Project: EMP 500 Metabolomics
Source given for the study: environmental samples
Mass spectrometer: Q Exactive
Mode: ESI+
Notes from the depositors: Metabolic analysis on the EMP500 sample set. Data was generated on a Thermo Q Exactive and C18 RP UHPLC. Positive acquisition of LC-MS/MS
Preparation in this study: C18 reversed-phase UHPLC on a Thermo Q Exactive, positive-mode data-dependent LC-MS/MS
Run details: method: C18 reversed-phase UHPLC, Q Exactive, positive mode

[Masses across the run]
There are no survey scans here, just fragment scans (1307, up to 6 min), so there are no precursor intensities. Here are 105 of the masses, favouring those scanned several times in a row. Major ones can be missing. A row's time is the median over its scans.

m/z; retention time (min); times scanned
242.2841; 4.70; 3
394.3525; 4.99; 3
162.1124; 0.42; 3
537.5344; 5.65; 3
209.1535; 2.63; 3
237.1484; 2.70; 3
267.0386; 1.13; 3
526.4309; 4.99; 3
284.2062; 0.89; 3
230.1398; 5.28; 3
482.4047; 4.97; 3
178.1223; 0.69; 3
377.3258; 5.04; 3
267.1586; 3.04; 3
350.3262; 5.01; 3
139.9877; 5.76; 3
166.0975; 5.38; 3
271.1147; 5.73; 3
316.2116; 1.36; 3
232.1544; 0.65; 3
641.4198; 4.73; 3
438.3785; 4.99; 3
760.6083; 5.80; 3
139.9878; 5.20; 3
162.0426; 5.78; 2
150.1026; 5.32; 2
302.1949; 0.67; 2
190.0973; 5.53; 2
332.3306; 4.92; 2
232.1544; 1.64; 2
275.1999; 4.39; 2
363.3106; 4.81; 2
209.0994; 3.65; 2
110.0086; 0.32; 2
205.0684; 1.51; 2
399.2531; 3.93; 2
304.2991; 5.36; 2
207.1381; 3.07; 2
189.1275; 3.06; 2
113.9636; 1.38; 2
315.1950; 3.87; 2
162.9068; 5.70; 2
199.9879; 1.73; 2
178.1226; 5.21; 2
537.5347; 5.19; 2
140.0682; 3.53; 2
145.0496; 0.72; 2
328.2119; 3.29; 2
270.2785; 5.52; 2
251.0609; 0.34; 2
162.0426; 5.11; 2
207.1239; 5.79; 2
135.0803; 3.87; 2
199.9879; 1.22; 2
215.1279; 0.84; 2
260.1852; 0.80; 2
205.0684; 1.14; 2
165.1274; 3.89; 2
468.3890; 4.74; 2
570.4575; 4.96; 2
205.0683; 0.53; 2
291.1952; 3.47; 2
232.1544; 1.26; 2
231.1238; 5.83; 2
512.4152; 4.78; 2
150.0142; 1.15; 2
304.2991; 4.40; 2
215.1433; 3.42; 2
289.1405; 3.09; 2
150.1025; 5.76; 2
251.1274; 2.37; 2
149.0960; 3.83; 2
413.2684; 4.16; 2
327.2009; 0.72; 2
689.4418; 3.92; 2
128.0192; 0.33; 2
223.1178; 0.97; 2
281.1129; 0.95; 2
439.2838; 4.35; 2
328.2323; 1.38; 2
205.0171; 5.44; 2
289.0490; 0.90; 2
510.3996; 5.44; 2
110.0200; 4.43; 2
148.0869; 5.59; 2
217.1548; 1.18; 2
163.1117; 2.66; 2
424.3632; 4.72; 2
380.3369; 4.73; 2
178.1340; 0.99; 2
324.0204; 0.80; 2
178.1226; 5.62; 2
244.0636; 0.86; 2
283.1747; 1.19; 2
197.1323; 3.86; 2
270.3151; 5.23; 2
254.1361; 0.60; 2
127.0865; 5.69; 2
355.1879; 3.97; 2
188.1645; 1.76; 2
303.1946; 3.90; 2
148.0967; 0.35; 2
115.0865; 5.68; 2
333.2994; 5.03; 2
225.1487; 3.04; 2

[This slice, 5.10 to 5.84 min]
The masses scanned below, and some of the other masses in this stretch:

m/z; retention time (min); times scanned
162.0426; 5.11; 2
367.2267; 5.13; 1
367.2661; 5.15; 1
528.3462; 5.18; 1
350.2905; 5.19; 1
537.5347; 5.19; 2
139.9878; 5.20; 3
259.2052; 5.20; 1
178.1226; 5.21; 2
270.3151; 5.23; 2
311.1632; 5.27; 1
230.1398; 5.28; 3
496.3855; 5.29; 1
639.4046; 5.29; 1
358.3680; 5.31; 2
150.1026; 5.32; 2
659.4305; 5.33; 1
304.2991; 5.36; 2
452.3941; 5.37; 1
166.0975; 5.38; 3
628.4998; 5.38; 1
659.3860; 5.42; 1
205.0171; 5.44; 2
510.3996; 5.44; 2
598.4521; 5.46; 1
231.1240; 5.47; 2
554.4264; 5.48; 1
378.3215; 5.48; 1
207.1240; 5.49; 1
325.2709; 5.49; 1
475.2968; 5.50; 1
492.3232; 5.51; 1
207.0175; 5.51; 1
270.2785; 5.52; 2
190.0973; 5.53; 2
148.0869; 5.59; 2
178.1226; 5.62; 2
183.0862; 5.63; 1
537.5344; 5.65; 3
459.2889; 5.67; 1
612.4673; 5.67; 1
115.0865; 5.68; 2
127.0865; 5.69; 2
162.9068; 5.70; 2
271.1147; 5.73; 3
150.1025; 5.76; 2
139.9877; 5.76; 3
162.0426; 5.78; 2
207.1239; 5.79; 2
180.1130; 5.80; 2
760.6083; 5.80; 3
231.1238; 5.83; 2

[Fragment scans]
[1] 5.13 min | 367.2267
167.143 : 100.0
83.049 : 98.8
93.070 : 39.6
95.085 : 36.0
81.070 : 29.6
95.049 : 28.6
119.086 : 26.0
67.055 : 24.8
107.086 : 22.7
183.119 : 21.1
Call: Composition C24H31O3+; not identified further. Estimated probability 1.00.
Annotated peaks:
  m/z 67.055 C5H7+
  m/z 81.070 C6H9+
  m/z 83.049 C5H7O+
  m/z 93.070 C7H9+
  m/z 95.049 C6H7O+
  m/z 95.085 C7H11+
  m/z 107.086 C8H11+
  m/z 119.086 C9H11+
  m/z 167.143 C11H19O+

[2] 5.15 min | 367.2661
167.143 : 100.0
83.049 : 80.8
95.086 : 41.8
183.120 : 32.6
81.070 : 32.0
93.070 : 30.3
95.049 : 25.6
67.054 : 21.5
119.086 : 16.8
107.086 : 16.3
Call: Candidate ion formulas, none certain: C22H39O2S+ 0.51. Assuming C22H39O2S+: peaks explained: 183.120 C11H19S+, 167.143 C11H19O+, 119.086 C9H11+, 107.086 C8H11+, 95.086 C7H11+, 95.049 C6H7O+, 93.070 C7H9+, 83.049 C5H7O+, 81.070 C6H9+, 67.054 C5H7+.

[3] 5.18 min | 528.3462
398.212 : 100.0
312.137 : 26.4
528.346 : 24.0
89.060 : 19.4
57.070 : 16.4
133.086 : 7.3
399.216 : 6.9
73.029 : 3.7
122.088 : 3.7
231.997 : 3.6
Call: Fragments with one fitting formula: 133.086 C6H13O3+, 89.060 C4H9O2+, 57.070 C4H9+.

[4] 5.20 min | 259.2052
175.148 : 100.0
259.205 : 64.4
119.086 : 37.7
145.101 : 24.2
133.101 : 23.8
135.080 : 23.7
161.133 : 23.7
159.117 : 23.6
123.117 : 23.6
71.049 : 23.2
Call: Composition C18H27O+; not identified further. Estimated probability 1.00. Likely class: Prenol lipids.
Annotated peaks:
  m/z 71.049 C4H7O+
  m/z 119.086 C9H11+
  m/z 123.117 C9H15+
  m/z 133.101 C10H13+
  m/z 135.080 C9H11O+
  m/z 145.101 C11H13+
  m/z 159.117 C12H15+
  m/z 161.133 C12H17+ (loss of C6H10O)
  m/z 175.148 C13H19+ (loss of C5H8O)
  m/z 259.205 C18H27O+ (precursor)

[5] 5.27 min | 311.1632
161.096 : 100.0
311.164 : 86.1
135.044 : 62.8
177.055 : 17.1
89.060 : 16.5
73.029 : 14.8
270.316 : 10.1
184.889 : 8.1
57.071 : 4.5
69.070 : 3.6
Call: [M+H]+ of C20H22O3. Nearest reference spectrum Avobenzone, COc1ccc(C(=O)CC(=O)c2ccc(C(C)(C)C)cc2)cc1; the fit is partial, so an isomer is as likely. Belongs to Phenylpropanoids and polyketides / Linear 1,3-diarylpropanoids.
Annotated peaks:
  m/z 135.044 C8H7O2+
  m/z 161.096 C11H13O+
  m/z 177.055 C10H9O3+
  m/z 311.164 C20H23O3+ (precursor)

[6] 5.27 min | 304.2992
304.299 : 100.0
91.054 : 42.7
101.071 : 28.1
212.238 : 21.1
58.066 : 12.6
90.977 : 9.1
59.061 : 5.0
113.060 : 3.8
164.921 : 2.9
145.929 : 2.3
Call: [M]+ of C21H38N: Benzododecinium, CCCCCCCCCCCC[N+](C)(C)Cc1ccccc1, or an isomer much like it. Estimated probability 0.97. Likely class: Benzene and substituted derivatives.
Annotated peaks:
  m/z 58.066 C3H8N+
  m/z 91.054 C7H7+
  m/z 212.238 C14H30N+ (loss of C7H8)
  m/z 304.299 C21H38N+ (precursor)

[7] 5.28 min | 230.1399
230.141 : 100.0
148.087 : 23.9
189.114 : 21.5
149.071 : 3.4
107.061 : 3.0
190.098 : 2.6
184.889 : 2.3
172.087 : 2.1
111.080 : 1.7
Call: Composition C12H16N5+; not identified further. Estimated probability 0.94.
Annotated peaks:
  m/z 107.061 C6H7N2+
  m/z 148.087 C8H10N3+ (loss of C4H6N2)
  m/z 172.087 C10H10N3+ (loss of C2H6N2)
  m/z 189.114 C10H13N4+ (loss of C2H3N)
  m/z 230.141 C12H16N5+ (precursor)

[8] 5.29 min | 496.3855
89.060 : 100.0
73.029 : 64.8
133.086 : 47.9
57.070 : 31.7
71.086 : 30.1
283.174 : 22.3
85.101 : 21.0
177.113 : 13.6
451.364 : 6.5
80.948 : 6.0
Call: Likely formula C25H50O8 ([M+NH4]+, ion C25H54NO8+). Estimated probability 0.93. Likely class: Carboxylic acids and derivatives.
Candidates for C25H50O8 [M+NH4]+, with the chance of each:
  CCCCCCCCCCCCOCCOCCOCCOCCOCCOCCOC=O (in silico) (0.18)
  none of these (0.82)
Annotated peaks:
  m/z 57.070 C4H9+
  m/z 71.086 C5H11+
  m/z 73.029 C3H5O2+
  m/z 85.101 C6H13+
  m/z 89.060 C4H9O2+
  m/z 133.086 C6H13O3+
  m/z 177.113 C8H17O4+
  m/z 283.174 C12H27O7+
  m/z 451.364 C24H51O7+ (loss of CH3NO)

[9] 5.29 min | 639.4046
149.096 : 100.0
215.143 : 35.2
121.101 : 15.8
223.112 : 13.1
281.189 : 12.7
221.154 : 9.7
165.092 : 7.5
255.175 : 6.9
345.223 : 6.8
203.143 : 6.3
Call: Best ion formula, uncertain: C42H55O5+. Estimated probability 0.58.
Annotated peaks:
  m/z 121.101 C9H13+
  m/z 149.096 C10H13O+
  m/z 165.092 C10H13O2+
  m/z 203.143 C14H19O+
  m/z 215.143 C15H19O+
  m/z 221.154 C14H21O2+
  m/z 223.112 C16H15O+
  m/z 255.175 C18H23O+
  m/z 281.189 C20H25O+

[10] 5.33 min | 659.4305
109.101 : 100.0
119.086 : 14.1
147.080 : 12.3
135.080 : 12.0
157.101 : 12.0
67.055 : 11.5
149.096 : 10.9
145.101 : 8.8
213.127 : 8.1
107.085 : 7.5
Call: Fucoxanthin, C42H58O6, [M+H]+, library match (level 2). SMILES CC1(C)CC(OC(C)=O)CC(C)(O)C1=C=CC(C)=CC=CC(C)=CC=CC=C(C)C=CC=C(C)C(=O)CC12OC1(C)CC(O)CC2(C)C Regioisomers cannot be ruled out by MS2.
Annotated peaks:
  m/z 67.055 C5H7+
  m/z 107.085 C8H11+
  m/z 109.101 C8H13+
  m/z 119.086 C9H11+
  m/z 135.080 C9H11O+
  m/z 145.101 C11H13+
  m/z 147.080 C10H11O+
  m/z 149.096 C10H13O+
  m/z 157.101 C12H13+
  m/z 213.127 C15H17O+

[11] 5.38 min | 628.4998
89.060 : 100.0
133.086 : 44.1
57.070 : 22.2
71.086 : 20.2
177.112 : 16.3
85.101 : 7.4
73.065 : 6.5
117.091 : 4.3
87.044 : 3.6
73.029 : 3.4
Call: Likely formula C32H66O10 ([M+NH4]+, ion C32H70NO10+). Estimated probability 0.96. Likely class: Organooxygen compounds.
Candidates for C32H66O10 [M+NH4]+, with the chance of each:
  CCCCCCCCCCCCCCOCCOCCOCCOCCOCCOCCOCCOCCOCCO (0.50)
  none of these (0.50)
Annotated peaks:
  m/z 57.070 C4H9+
  m/z 71.086 C5H11+
  m/z 73.065 C4H9O+
  m/z 85.101 C6H13+
  m/z 89.060 C4H9O2+
  m/z 117.091 C6H13O2+
  m/z 133.086 C6H13O3+
  m/z 177.112 C8H17O4+

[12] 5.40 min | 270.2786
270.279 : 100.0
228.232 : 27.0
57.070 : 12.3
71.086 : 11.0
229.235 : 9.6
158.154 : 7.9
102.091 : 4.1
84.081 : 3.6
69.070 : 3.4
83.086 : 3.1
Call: Likely formula C17H35NO ([M+H]+, ion C17H36NO+). Estimated probability 0.98.
Annotated peaks:
  m/z 57.070 C4H9+
  m/z 69.070 C5H9+
  m/z 71.086 C5H11+
  m/z 83.086 C6H11+
  m/z 84.081 C5H10N+
  m/z 102.091 C5H12NO+
  m/z 158.154 C9H20NO+
  m/z 228.232 C14H30NO+ (loss of C3H6)
  m/z 270.279 C17H36NO+ (precursor)

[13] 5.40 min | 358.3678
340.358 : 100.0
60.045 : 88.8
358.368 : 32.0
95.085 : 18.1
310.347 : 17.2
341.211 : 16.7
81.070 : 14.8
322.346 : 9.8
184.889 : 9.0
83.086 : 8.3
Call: Likely formula C22H47NO2 ([M+H]+, ion C22H48NO2+). Estimated probability 0.99.
Annotated peaks:
  m/z 60.045 C2H6NO+
  m/z 81.070 C6H9+
  m/z 83.086 C6H11+
  m/z 95.085 C7H11+
  m/z 310.347 C21H44N+ (loss of CH4O2)
  m/z 322.346 C22H44N+ (loss of 2 H2O)
  m/z 340.358 C22H46NO+ (loss of H2O)
  m/z 358.368 C22H48NO2+ (precursor)

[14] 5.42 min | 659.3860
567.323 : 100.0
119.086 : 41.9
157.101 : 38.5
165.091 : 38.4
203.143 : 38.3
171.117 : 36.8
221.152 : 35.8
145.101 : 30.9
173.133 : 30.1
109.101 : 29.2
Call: Fragments with one fitting formula: 173.133 C13H17+, 171.117 C13H15+, 157.101 C12H13+, 145.101 C11H13+, 119.086 C9H11+, 109.101 C8H13+.

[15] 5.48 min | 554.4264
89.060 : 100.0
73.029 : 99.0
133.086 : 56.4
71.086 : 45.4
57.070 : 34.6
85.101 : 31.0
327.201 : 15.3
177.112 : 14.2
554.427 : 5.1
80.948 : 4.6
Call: Likely formula C28H56O9 ([M+NH4]+, ion C28H60NO9+). Estimated probability 0.99.
Candidates for C28H56O9 [M+NH4]+, with the chance of each:
  CCCCCCCCCCCCCC(=O)OCCOCCOCCOCCOCCOCCOCCO (0.25)
  none of these (0.75)
Annotated peaks:
  m/z 57.070 C4H9+
  m/z 71.086 C5H11+
  m/z 73.029 C3H5O2+
  m/z 85.101 C6H13+
  m/z 89.060 C4H9O2+
  m/z 133.086 C6H13O3+
  m/z 177.112 C8H17O4+
  m/z 327.201 C14H31O8+
  m/z 554.427 C28H60NO9+ (precursor)

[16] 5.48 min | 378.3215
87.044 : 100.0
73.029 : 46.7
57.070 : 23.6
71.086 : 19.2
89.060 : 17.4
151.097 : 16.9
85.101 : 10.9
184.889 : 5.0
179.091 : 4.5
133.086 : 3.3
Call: Composition C20H44NO5+; not identified further. Estimated probability 0.98.
Annotated peaks:
  m/z 57.070 C4H9+
  m/z 71.086 C5H11+
  m/z 73.029 C3H5O2+
  m/z 85.101 C6H13+
  m/z 87.044 C4H7O2+
  m/z 151.097 C6H15O4+
  m/z 179.091 C7H15O5+

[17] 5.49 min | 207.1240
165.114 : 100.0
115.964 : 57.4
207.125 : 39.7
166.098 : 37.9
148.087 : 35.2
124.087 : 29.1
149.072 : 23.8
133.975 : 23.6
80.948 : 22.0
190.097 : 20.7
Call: Composition C10H15N4O+; not identified further. Estimated probability 1.00.
Annotated peaks:
  m/z 124.087 C6H10N3+ (loss of C4H5NO)
  m/z 148.087 C8H10N3+ (loss of C2H5NO)
  m/z 149.072 C8H9N2O+ (loss of C2H6N2)
  m/z 165.114 C8H13N4+ (loss of C2H2O)
  m/z 166.098 C8H12N3O+ (loss of C2H3N)
  m/z 190.097 C10H12N3O+ (loss of NH3)
  m/z 207.125 C10H15N4O+ (precursor)

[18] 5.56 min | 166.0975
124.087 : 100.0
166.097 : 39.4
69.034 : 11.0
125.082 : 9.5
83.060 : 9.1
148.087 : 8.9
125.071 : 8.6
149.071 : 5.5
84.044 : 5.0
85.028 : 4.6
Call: Composition C8H12N3O+; not identified further. Estimated probability 0.99.
Annotated peaks:
  m/z 69.034 C4H5O+ (loss of C4H7N3)
  m/z 83.060 C4H7N2+ (loss of C4H5NO)
  m/z 84.044 C4H6NO+ (loss of C4H6N2)
  m/z 124.087 C6H10N3+ (loss of C2H2O)
  m/z 125.071 C6H9N2O+ (loss of C2H3N)
  m/z 148.087 C8H10N3+ (loss of H2O)
  m/z 149.071 C8H9N2O+ (loss of NH3)
  m/z 166.097 C8H12N3O+ (precursor)

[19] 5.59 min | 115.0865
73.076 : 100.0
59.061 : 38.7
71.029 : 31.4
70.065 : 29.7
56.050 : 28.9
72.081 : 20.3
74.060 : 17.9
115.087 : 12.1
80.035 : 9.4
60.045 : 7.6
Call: Likely formula C5H10N2O ([M+H]+, ion C5H11N2O+). Estimated probability 0.90.
Candidates for C5H10N2O [M+H]+, with the chance of each:
  N-(1-aminopropylidene)acetamide, CCC(N)=NC(C)=O (0.12)
  N-ethanimidoyl-N-methylacetamide, CC(=N)N(C)C(C)=O (0.05)
  none of these (0.83)
Annotated peaks:
  m/z 56.050 C3H6N+ (loss of C2H5NO)
  m/z 59.061 C2H7N2+ (loss of C3H4O)
  m/z 60.045 C2H6NO+ (loss of C3H5N)
  m/z 70.065 C4H8N+ (loss of CH3NO)
  m/z 72.081 C4H10N+ (loss of HNCO)
  m/z 73.076 C3H9N2+ (loss of C2H2O)
  m/z 74.060 C3H8NO+ (loss of C2H3N)
  m/z 115.087 C5H11N2O+ (precursor)

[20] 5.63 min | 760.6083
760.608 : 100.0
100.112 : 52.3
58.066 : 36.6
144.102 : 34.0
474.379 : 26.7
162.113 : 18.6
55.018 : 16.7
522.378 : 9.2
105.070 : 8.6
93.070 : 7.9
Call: Level 3: DGTS 36:4 | C46H81NO7 | [M+H]+.
Annotated peaks:
  m/z 55.018 C3H3O+
  m/z 58.066 C3H8N+
  m/z 93.070 C7H9+
  m/z 100.112 C6H14N+
  m/z 105.070 C8H9+
  m/z 144.102 C7H14NO2+
  m/z 162.113 C7H16NO3+
  m/z 474.379 C26H52NO6+
  m/z 522.378 C30H52NO6+
  m/z 760.608 C46H82NO7+ (precursor)

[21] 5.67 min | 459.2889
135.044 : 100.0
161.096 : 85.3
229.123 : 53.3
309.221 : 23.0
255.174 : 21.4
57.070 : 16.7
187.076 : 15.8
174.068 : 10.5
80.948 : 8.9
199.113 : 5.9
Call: Candidate ion formulas, none certain: C31H39O3+ 0.75. Assuming C31H39O3+: peaks explained: 309.221 C22H29O+, 255.174 C18H23O+, 229.123 C15H17O2+, 199.113 C14H15O+, 187.076 C12H11O2+, 161.096 C11H13O+, 135.044 C8H7O2+, 57.070 C4H9+.

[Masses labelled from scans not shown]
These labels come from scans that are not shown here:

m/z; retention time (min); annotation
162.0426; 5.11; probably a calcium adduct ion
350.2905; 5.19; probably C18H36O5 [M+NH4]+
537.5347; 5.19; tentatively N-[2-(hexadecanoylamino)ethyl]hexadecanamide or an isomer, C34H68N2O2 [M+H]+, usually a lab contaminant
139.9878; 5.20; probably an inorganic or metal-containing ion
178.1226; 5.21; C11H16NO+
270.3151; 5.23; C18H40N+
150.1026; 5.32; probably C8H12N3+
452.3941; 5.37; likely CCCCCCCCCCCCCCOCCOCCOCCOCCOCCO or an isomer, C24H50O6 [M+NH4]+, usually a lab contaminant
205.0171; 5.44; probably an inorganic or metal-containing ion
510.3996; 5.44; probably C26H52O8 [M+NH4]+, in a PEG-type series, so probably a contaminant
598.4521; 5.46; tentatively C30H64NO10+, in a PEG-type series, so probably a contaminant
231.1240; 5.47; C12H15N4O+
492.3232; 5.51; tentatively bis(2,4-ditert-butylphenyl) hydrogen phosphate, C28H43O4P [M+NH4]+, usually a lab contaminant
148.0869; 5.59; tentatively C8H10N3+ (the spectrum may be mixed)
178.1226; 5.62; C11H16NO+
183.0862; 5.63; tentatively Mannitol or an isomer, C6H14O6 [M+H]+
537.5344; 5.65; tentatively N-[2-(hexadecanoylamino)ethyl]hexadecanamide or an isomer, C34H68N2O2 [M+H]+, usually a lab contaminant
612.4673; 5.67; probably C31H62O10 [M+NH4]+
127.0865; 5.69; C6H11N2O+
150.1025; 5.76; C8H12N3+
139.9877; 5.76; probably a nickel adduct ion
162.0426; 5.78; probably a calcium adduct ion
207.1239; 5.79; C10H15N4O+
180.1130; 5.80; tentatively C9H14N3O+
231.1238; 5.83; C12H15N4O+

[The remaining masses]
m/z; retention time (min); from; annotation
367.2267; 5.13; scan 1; C24H31O3+
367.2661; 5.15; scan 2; unknown
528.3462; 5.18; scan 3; unknown
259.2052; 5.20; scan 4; C18H27O+
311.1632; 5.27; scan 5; tentatively Avobenzone or an isomer, C20H22O3 [M+H]+
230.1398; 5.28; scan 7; C12H16N5+
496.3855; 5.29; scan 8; probably C25H50O8 [M+NH4]+
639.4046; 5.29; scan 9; tentatively C42H55O5+
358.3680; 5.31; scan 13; probably C22H47NO2 [M+H]+
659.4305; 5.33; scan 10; putatively Fucoxanthin, C42H58O6 [M+H]+
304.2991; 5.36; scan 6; Benzododecinium or an isomer, C21H38N [M]+, usually a lab contaminant
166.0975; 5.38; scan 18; C8H12N3O+
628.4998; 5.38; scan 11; probably C32H66O10 [M+NH4]+, in a PEG-type series, so probably a contaminant
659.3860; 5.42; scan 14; unknown
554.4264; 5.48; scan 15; probably C28H56O9 [M+NH4]+, in a PEG-type series, so probably a contaminant
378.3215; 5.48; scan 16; C20H44NO5+, in a PEG-type series, so probably a contaminant
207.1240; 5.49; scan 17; C10H15N4O+
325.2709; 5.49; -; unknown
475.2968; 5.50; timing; probably [M+H]+ of the molecule that gives 492.3232 (C28H43O4P), usually a lab contaminant
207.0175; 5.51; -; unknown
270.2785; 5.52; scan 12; probably C17H35NO [M+H]+
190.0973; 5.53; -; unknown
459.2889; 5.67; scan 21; unknown
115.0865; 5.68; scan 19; probably C5H10N2O [M+H]+
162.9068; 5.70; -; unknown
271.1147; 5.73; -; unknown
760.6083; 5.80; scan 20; DGTS 36:4, C46H81NO7 [M+H]+

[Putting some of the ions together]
- At 5.51 min, 2 masses probably come from one molecule, tentatively bis(2,4-ditert-butylphenyl) hydrogen phosphate (C28H43O4P), usually a lab contaminant: 492.3232 [M+NH4]+ and 475.2968 [M+H]+.